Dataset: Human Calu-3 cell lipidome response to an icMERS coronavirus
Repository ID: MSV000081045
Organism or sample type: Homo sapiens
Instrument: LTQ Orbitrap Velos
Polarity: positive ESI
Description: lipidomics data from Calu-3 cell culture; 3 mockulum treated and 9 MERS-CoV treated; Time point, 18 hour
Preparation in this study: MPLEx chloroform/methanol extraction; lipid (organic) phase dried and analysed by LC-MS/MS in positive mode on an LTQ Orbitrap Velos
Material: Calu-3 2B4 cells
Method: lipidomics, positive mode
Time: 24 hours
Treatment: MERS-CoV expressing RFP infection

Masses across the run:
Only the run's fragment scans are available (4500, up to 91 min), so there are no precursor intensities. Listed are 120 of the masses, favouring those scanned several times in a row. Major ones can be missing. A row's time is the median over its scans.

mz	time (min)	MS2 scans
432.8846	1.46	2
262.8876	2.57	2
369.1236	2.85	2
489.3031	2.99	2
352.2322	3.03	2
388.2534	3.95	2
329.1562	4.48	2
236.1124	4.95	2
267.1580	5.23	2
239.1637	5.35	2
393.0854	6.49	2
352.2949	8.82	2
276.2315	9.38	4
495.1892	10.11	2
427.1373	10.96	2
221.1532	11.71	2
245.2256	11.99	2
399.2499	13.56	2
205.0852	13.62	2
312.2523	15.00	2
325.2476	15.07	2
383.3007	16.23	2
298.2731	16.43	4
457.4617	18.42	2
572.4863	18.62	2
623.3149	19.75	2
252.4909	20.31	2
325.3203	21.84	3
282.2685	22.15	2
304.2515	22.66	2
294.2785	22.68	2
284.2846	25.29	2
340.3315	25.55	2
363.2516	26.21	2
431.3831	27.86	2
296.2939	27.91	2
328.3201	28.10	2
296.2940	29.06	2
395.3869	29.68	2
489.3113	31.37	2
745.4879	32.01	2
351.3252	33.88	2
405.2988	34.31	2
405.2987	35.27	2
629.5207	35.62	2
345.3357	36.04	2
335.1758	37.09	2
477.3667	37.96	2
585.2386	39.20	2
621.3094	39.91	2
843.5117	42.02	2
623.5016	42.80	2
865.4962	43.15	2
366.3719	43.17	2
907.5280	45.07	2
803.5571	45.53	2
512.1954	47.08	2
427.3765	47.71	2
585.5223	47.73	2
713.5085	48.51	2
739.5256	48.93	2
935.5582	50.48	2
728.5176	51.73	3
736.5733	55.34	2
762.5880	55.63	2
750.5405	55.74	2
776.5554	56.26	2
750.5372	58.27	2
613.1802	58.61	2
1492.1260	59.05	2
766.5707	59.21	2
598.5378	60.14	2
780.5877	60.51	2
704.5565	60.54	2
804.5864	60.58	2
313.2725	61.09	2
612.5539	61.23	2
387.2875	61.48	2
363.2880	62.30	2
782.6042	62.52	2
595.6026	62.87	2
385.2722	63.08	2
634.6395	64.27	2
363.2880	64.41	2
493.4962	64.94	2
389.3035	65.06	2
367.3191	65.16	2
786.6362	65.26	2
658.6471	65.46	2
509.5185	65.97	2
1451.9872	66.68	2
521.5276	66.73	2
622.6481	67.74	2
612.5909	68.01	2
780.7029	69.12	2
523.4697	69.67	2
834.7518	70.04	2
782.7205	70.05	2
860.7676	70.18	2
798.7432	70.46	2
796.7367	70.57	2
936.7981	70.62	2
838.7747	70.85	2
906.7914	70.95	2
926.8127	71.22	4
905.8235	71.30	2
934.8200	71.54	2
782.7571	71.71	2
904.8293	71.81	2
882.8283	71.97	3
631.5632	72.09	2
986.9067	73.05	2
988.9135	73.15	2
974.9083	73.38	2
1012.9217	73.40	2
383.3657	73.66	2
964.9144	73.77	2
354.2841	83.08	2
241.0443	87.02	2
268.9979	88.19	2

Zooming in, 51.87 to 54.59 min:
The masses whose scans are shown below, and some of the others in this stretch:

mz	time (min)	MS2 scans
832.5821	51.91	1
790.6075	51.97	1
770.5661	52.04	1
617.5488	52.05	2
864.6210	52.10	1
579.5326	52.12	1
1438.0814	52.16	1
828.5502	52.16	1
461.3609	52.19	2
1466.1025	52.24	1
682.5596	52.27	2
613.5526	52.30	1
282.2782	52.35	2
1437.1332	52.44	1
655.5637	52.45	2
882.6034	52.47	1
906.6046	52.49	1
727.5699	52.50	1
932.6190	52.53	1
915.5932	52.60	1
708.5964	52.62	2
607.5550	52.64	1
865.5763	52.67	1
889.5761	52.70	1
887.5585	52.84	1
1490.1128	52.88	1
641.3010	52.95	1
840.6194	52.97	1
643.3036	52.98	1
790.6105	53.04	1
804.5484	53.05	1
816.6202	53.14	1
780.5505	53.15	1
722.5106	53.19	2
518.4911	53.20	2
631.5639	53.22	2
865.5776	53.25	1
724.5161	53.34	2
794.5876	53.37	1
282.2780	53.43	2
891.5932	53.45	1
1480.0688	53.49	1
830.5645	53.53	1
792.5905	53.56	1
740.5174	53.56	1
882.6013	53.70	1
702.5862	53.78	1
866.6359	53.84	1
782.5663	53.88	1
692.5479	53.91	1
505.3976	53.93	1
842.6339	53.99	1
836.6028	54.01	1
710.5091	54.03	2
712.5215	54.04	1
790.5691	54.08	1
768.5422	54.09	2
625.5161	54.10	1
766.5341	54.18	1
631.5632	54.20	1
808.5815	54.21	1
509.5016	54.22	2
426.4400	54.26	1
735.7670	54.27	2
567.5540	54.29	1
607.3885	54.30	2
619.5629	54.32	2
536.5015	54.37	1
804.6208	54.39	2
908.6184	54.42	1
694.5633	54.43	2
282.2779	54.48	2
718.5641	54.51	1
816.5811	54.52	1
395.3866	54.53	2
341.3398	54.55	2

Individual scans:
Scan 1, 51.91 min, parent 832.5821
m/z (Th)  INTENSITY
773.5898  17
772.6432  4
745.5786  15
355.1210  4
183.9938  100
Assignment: Probably PC 40:7, C48H82NO8P, as [M+H]+. Estimated probability 0.71.
Annotated peaks:
745.5786 = C45H80NO5P+•

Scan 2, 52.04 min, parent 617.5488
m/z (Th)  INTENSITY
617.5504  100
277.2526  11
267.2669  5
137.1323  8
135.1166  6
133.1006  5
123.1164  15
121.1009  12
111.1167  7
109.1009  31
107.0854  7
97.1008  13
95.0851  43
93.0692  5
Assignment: Composition C40H73O4+; not identified further. Estimated probability 0.94. Likely class: Glycerolipids.
Annotated peaks:
93.0692 = C7H9+
95.0851 = C7H11+
97.1008 = C7H13+
107.0854 = C8H11+
109.1009 = C8H13+
111.1167 = C8H15+
121.1009 = C9H13+
123.1164 = C9H15+
133.1006 = C10H13+
135.1166 = C10H15+
137.1323 = C10H17+
267.2669 = C18H35O+
277.2526 = C19H33O+
617.5504 = C40H73O4+ precursor

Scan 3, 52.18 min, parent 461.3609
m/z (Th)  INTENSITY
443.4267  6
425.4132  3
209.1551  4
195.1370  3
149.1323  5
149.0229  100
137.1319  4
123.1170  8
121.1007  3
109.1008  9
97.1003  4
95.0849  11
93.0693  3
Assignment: Ion C29H49O4+, likely [M+H]+ of C29H48O4; structure open. Estimated probability 0.88. Likely class: Benzene and substituted derivatives.
Annotated peaks:
95.0849 = C7H11+
109.1008 = C8H13+
123.1170 = C9H15+
149.0229 = C8H5O3+
149.1323 = C11H17+
Ranked candidates for C29H48O4 [M+H]+:
1-O-decyl 2-O-undecyl benzene-1,2-dicarboxylate, CCCCCCCCCCCOC(=O)c1ccccc1C(=O)OCCCCCCCCCC, p=19%
2-henicosoxycarbonylbenzoic acid, CCCCCCCCCCCCCCCCCCCCCOC(=O)c1ccccc1C(=O)O, p=7%
1-O-decyl 2-O-(9-methyldecyl) benzene-1,2-dicarboxylate, CCCCCCCCCCOC(=O)c1ccccc1C(=O)OCCCCCCCCC(C)C, p=3%
other, p=71%

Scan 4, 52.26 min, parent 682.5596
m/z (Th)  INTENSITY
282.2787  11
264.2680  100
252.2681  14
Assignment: Probably HexCer 34:1;O2, C40H77NO8, as [M+H-H2O]+. Estimated probability 0.81.
Annotated peaks:
252.2681 = C17H34N+
264.2680 = C18H34N+
282.2787 = C18H36NO+

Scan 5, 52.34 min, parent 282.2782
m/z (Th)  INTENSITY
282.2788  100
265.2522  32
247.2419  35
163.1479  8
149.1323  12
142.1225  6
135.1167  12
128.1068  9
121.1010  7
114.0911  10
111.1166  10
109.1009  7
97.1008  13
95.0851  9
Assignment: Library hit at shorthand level: FA 18:1 amide | C18H35NO | [M+H]+. Double-bond position and branching are not determined.
Annotated peaks:
95.0851 = C7H11+
97.1008 = C7H13+
109.1009 = C8H13+
111.1166 = C8H15+
114.0911 = C6H12NO+
121.1010 = C9H13+
128.1068 = C7H14NO+
135.1167 = C10H15+
142.1225 = C8H16NO+
149.1323 = C11H17+
247.2419 = C18H31+
265.2522 = C18H33O+
282.2788 = C18H36NO+ precursor

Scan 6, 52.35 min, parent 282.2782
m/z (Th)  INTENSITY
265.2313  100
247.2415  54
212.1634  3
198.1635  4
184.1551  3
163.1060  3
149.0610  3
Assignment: Composition C18H36NO+; not identified further. This scan alone may not settle the call. Much of the strong signal is not assigned to this ion.

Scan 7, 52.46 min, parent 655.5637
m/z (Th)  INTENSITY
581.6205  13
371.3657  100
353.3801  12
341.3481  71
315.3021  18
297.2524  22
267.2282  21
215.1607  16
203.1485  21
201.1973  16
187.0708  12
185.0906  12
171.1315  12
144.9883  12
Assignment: Best ion formula, uncertain: C43H75O4+.

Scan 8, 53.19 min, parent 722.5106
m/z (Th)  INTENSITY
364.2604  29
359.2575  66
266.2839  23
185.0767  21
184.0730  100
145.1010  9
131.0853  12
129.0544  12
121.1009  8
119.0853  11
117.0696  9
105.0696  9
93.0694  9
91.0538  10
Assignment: Composition C41H73NO7P+; not identified further. Estimated probability 1.00. Likely class: Glycerophospholipids.
Annotated peaks:
91.0538 = C7H7+
93.0694 = C7H9+
105.0696 = C8H9+
117.0696 = C9H9+
119.0853 = C9H11+
121.1009 = C9H13+
129.0544 = C6H9O3+
131.0853 = C10H11+
145.1010 = C11H13+
184.0730 = C5H15NO4P+
266.2839 = C18H36N+
359.2575 = C23H35O3+
364.2604 = C18H39NO4P+

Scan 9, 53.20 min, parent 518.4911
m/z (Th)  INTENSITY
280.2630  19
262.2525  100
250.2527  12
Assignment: Composition C34H64NO2+; not identified further. Estimated probability 1.00. Likely class: Sphingolipids.
Annotated peaks:
250.2527 = C17H32N+
262.2525 = C18H32N+
280.2630 = C18H34NO+

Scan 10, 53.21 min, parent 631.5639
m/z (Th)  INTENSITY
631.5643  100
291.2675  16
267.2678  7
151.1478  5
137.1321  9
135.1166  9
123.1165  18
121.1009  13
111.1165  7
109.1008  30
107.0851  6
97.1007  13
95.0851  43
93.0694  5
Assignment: Best ion formula, uncertain: C41H75O4+.
Annotated peaks:
93.0694 = C7H9+
95.0851 = C7H11+
97.1007 = C7H13+
107.0851 = C8H11+
109.1008 = C8H13+
111.1165 = C8H15+
121.1009 = C9H13+
123.1165 = C9H15+
135.1166 = C10H15+
137.1321 = C10H17+
151.1478 = C11H19+
267.2678 = C18H35O+
291.2675 = C20H35O+
631.5643 = C41H75O4+ precursor

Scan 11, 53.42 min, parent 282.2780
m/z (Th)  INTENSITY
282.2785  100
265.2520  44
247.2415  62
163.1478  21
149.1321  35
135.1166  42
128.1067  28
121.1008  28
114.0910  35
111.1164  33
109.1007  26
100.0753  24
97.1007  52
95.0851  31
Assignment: Lipid FA 18:1 amide (C18H35NO, [M+H]+), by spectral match. Compound class: fatty acid amide.
Annotated peaks:
95.0851 = C7H11+
97.1007 = C7H13+
100.0753 = C5H10NO+
109.1007 = C8H13+
111.1164 = C8H15+
114.0910 = C6H12NO+
121.1008 = C9H13+
128.1067 = C7H14NO+
135.1166 = C10H15+
149.1321 = C11H17+
247.2415 = C18H31+
265.2520 = C18H33O+
282.2785 = C18H36NO+ precursor

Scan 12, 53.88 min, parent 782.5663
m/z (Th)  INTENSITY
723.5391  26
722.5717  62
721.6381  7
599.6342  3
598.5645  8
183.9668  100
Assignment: Best ion formula, uncertain: C44H81NO8P+. This scan alone may not settle the call. Much of the strong signal is not assigned to this ion.

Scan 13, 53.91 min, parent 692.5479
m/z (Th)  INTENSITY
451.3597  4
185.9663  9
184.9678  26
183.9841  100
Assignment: Likely inorganic or metal-containing ion. Estimated probability 0.65.

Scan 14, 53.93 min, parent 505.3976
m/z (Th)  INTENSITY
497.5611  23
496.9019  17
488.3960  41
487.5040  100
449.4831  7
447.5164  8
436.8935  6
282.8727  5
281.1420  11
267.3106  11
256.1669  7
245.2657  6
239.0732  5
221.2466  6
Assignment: Best ion formula, uncertain: C30H53N2O4+. This scan alone may not settle the call.

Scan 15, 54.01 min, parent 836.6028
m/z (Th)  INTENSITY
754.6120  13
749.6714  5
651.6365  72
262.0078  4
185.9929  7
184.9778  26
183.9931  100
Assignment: Best ion formula, uncertain: C48H85NO8P+. The selected precursor is its M+2 isotope peak.

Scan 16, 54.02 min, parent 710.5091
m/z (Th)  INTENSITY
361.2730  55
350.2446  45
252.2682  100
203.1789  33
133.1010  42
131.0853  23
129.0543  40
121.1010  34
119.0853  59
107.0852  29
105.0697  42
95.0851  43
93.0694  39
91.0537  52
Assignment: Composition C40H73NO7P+; not identified further. Estimated probability 1.00. Likely class: Glycerophospholipids.
Annotated peaks:
91.0537 = C7H7+
93.0694 = C7H9+
95.0851 = C7H11+
105.0697 = C8H9+
107.0852 = C8H11+
119.0853 = C9H11+
121.1010 = C9H13+
129.0543 = C6H9O3+
131.0853 = C10H11+
133.1010 = C10H13+
203.1789 = C15H23+
252.2682 = C17H34N+
350.2446 = C17H37NO4P+
361.2730 = C23H37O3+

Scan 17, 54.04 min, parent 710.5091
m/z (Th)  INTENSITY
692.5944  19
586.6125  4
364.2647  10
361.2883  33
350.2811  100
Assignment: A weak lead: PC 32:3, C40H74NO8P, [M+H-H2O]+. Estimated probability 0.59.
Annotated peaks:
350.2811 = C18H41NO3P+
361.2883 = C27H37+

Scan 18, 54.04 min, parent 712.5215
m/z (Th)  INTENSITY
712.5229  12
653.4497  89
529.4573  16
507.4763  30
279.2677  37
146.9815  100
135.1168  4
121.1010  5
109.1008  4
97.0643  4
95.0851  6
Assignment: Probably PC O-30:1, C38H76NO7P, as [M+Na]+. Estimated probability 0.86.
Annotated peaks:
95.0851 = C7H11+
109.1008 = C8H13+
121.1010 = C9H13+
146.9815 = C2H5NaO4P+
279.2677 = C19H35O+
507.4763 = C33H63O3+
529.4573 = C33H62NaO3+
653.4497 = C35H67NaO7P+
712.5229 = C38H76NNaO7P+ precursor

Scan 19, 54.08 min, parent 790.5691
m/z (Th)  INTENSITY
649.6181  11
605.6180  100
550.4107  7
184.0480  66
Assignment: Best ion formula, uncertain: C46H81NO7P+. This scan alone may not settle the call.

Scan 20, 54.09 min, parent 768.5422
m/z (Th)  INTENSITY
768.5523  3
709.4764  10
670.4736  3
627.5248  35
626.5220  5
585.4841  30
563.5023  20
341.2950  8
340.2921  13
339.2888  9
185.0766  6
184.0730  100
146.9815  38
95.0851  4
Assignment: Best ion formula, uncertain: C43H77NO8P+. The selected precursor is its M+2 isotope peak. Estimated probability 0.51.

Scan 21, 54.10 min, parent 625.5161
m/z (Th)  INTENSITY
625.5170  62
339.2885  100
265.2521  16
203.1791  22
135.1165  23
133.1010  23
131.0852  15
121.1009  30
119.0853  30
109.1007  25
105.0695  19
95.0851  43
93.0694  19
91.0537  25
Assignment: Ion C41H69O4+, likely [M+H-H2O]+ of C41H70O5; structure open. Estimated probability 0.98. Likely class: Glycerolipids.
Annotated peaks:
91.0537 = C7H7+
93.0694 = C7H9+
95.0851 = C7H11+
105.0695 = C8H9+
109.1007 = C8H13+
119.0853 = C9H11+
121.1009 = C9H13+
131.0852 = C10H11+
133.1010 = C10H13+
135.1165 = C10H15+
203.1791 = C15H23+
265.2521 = C18H33O+
339.2885 = C21H39O3+
625.5170 = C41H69O4+ precursor

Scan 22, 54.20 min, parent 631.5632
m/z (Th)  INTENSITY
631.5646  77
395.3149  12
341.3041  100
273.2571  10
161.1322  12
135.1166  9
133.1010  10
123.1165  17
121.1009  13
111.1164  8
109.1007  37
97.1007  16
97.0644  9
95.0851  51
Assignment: Ion C41H75O4+, likely [M+H-H2O]+ of C41H76O5; structure open. Estimated probability 0.91. Likely class: Glycerolipids.
Annotated peaks:
95.0851 = C7H11+
97.0644 = C6H9O+
97.1007 = C7H13+
109.1007 = C8H13+
111.1164 = C8H15+
121.1009 = C9H13+
123.1165 = C9H15+
133.1010 = C10H13+
135.1166 = C10H15+
161.1322 = C12H17+
273.2571 = C20H33+
341.3041 = C21H41O3+
395.3149 = C24H43O4+
631.5646 = C41H75O4+ precursor

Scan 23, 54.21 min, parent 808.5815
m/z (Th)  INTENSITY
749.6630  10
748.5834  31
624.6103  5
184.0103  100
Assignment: Best ion formula, uncertain: C46H83NO8P+. This scan alone may not settle the call.

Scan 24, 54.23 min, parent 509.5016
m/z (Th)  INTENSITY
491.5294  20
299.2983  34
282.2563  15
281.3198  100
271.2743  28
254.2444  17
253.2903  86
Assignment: Best ion formula, uncertain: C32H65N2O2+.

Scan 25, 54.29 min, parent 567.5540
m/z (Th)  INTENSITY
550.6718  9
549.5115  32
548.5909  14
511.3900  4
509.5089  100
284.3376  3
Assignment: Likely inorganic or metal-containing ion. This scan alone may not settle the call. Estimated probability 0.78.

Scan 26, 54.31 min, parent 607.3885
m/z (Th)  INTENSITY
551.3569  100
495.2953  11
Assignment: Best ion formula, uncertain: C38H56O4P+. This scan alone may not settle the call. Much of the strong signal is not assigned to this ion.

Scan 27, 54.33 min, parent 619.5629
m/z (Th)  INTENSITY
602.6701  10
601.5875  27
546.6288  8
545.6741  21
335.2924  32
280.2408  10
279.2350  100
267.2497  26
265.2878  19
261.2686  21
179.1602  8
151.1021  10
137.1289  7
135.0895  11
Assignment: Composition C40H75O4+; not identified further. This scan alone may not settle the call.

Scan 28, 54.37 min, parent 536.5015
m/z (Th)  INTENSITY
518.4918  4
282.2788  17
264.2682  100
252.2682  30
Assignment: [M+H]+ of Cer 18:1;O2/16:1, C34H65NO3 (rule-based lipid annotation).
Annotated peaks:
252.2682 = C17H34N+
264.2682 = C18H34N+
282.2788 = C18H36NO+

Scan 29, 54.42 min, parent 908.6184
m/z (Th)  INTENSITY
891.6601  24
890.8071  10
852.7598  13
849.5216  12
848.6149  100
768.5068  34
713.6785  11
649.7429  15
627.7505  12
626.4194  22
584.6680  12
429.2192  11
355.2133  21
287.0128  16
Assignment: Best ion formula, uncertain: C47H91NO13P+. This scan alone may not settle the call.

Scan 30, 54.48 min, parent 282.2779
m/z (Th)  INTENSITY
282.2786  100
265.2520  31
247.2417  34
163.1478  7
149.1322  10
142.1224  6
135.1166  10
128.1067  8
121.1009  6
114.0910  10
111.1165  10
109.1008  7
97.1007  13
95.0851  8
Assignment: A weak lead: FA 18:1 amide, C18H35NO, [M+H]+. Estimated probability 0.61.
Annotated peaks:
95.0851 = C7H11+
97.1007 = C7H13+
109.1008 = C8H13+
111.1165 = C8H15+
114.0910 = C6H12NO+
121.1009 = C9H13+
128.1067 = C7H14NO+
135.1166 = C10H15+
142.1224 = C8H16NO+
149.1322 = C11H17+
247.2417 = C18H31+
265.2520 = C18H33O+
282.2786 = C18H36NO+ precursor

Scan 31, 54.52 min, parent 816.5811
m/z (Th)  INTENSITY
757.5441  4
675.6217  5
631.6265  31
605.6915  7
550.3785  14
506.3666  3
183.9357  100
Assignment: Best ion formula, uncertain: C46H84NNaO7P+. Another ion of the same compound would help confirm this. Much of the strong signal is not assigned to this ion.

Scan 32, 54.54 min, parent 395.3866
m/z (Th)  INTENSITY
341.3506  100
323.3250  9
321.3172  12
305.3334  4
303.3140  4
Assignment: Best ion formula, uncertain: C26H51O2+. This scan alone may not settle the call.

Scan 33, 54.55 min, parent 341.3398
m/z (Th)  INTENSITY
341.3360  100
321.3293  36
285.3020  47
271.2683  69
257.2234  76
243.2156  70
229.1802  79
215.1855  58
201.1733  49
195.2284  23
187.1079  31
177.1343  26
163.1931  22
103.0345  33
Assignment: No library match. Formula: undetermined.

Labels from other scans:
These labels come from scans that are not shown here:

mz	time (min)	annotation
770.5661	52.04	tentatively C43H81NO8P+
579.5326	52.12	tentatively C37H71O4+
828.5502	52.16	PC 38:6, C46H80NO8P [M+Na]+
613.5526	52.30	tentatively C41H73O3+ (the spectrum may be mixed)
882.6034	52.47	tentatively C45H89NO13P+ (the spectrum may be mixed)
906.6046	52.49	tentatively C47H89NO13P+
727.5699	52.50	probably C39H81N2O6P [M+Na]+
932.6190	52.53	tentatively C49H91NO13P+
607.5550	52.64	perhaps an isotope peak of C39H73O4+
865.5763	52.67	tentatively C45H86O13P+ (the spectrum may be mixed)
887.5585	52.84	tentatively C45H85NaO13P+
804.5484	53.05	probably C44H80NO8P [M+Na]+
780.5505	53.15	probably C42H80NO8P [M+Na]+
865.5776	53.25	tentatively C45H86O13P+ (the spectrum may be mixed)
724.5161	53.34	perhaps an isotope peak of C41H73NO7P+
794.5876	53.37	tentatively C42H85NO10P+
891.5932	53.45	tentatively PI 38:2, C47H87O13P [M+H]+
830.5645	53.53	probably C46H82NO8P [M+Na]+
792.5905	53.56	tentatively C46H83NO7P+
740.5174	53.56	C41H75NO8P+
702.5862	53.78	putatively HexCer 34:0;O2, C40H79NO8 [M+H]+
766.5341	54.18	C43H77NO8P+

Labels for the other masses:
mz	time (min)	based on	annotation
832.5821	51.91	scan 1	likely PC 40:7, C48H82NO8P [M+H]+
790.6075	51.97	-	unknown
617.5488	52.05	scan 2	C40H73O4+
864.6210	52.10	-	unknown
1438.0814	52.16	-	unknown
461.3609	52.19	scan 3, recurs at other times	probably C29H48O4 [M+H]+ (perhaps background, or a peak's tail)
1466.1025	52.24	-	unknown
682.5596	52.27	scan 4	likely HexCer 34:1;O2, C40H77NO8 [M+H-H2O]+
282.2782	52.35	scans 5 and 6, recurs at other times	putatively FA 18:1 amide, C18H35NO [M+H]+, usually a lab contaminant (perhaps background, or a peak's tail)
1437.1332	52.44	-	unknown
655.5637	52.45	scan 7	tentatively C43H75O4+
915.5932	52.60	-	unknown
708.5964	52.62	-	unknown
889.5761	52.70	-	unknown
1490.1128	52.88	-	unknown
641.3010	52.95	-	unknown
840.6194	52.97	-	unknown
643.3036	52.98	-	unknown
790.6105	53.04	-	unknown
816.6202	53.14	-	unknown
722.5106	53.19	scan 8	C41H73NO7P+
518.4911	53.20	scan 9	C34H64NO2+
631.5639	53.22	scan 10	tentatively C41H75O4+
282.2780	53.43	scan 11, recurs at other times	putatively FA 18:1 amide, C18H35NO [M+H]+, usually a lab contaminant (perhaps background, or a peak's tail)
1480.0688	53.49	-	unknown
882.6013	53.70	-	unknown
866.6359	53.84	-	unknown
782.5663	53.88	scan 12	tentatively C44H81NO8P+ (the spectrum may be mixed)
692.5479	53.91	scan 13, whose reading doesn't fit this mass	unknown
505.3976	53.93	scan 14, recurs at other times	tentatively C30H53N2O4+ (perhaps background, or a peak's tail)
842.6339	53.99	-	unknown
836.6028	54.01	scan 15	perhaps an isotope peak of C48H85NO8P+
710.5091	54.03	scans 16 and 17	tentatively PC 32:3, C40H74NO8P [M+H-H2O]+
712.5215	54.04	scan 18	likely PC O-30:1, C38H76NO7P [M+Na]+
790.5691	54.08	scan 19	tentatively C46H81NO7P+
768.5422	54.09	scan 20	perhaps an isotope peak of C43H77NO8P+
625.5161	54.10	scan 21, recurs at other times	probably C41H70O5 [M+H-H2O]+ (perhaps background, or a peak's tail)
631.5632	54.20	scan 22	probably C41H76O5 [M+H-H2O]+
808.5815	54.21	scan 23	tentatively C46H83NO8P+
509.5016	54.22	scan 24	tentatively C32H65N2O2+
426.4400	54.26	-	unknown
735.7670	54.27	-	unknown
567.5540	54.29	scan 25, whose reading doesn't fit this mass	unknown
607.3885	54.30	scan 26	tentatively C38H56O4P+ (the spectrum may be mixed)
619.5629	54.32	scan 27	probably C40H75O4+
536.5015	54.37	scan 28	Cer 18:1;O2/16:1, C34H65NO3 [M+H]+
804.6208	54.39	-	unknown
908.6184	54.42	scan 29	tentatively C47H91NO13P+
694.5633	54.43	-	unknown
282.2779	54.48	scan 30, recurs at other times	tentatively FA 18:1 amide, C18H35NO [M+H]+, usually a lab contaminant (perhaps background, or a peak's tail)
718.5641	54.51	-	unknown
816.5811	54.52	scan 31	tentatively C46H84NNaO7P+ (the spectrum may be mixed)
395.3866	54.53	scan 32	tentatively C26H51O2+
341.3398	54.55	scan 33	unknown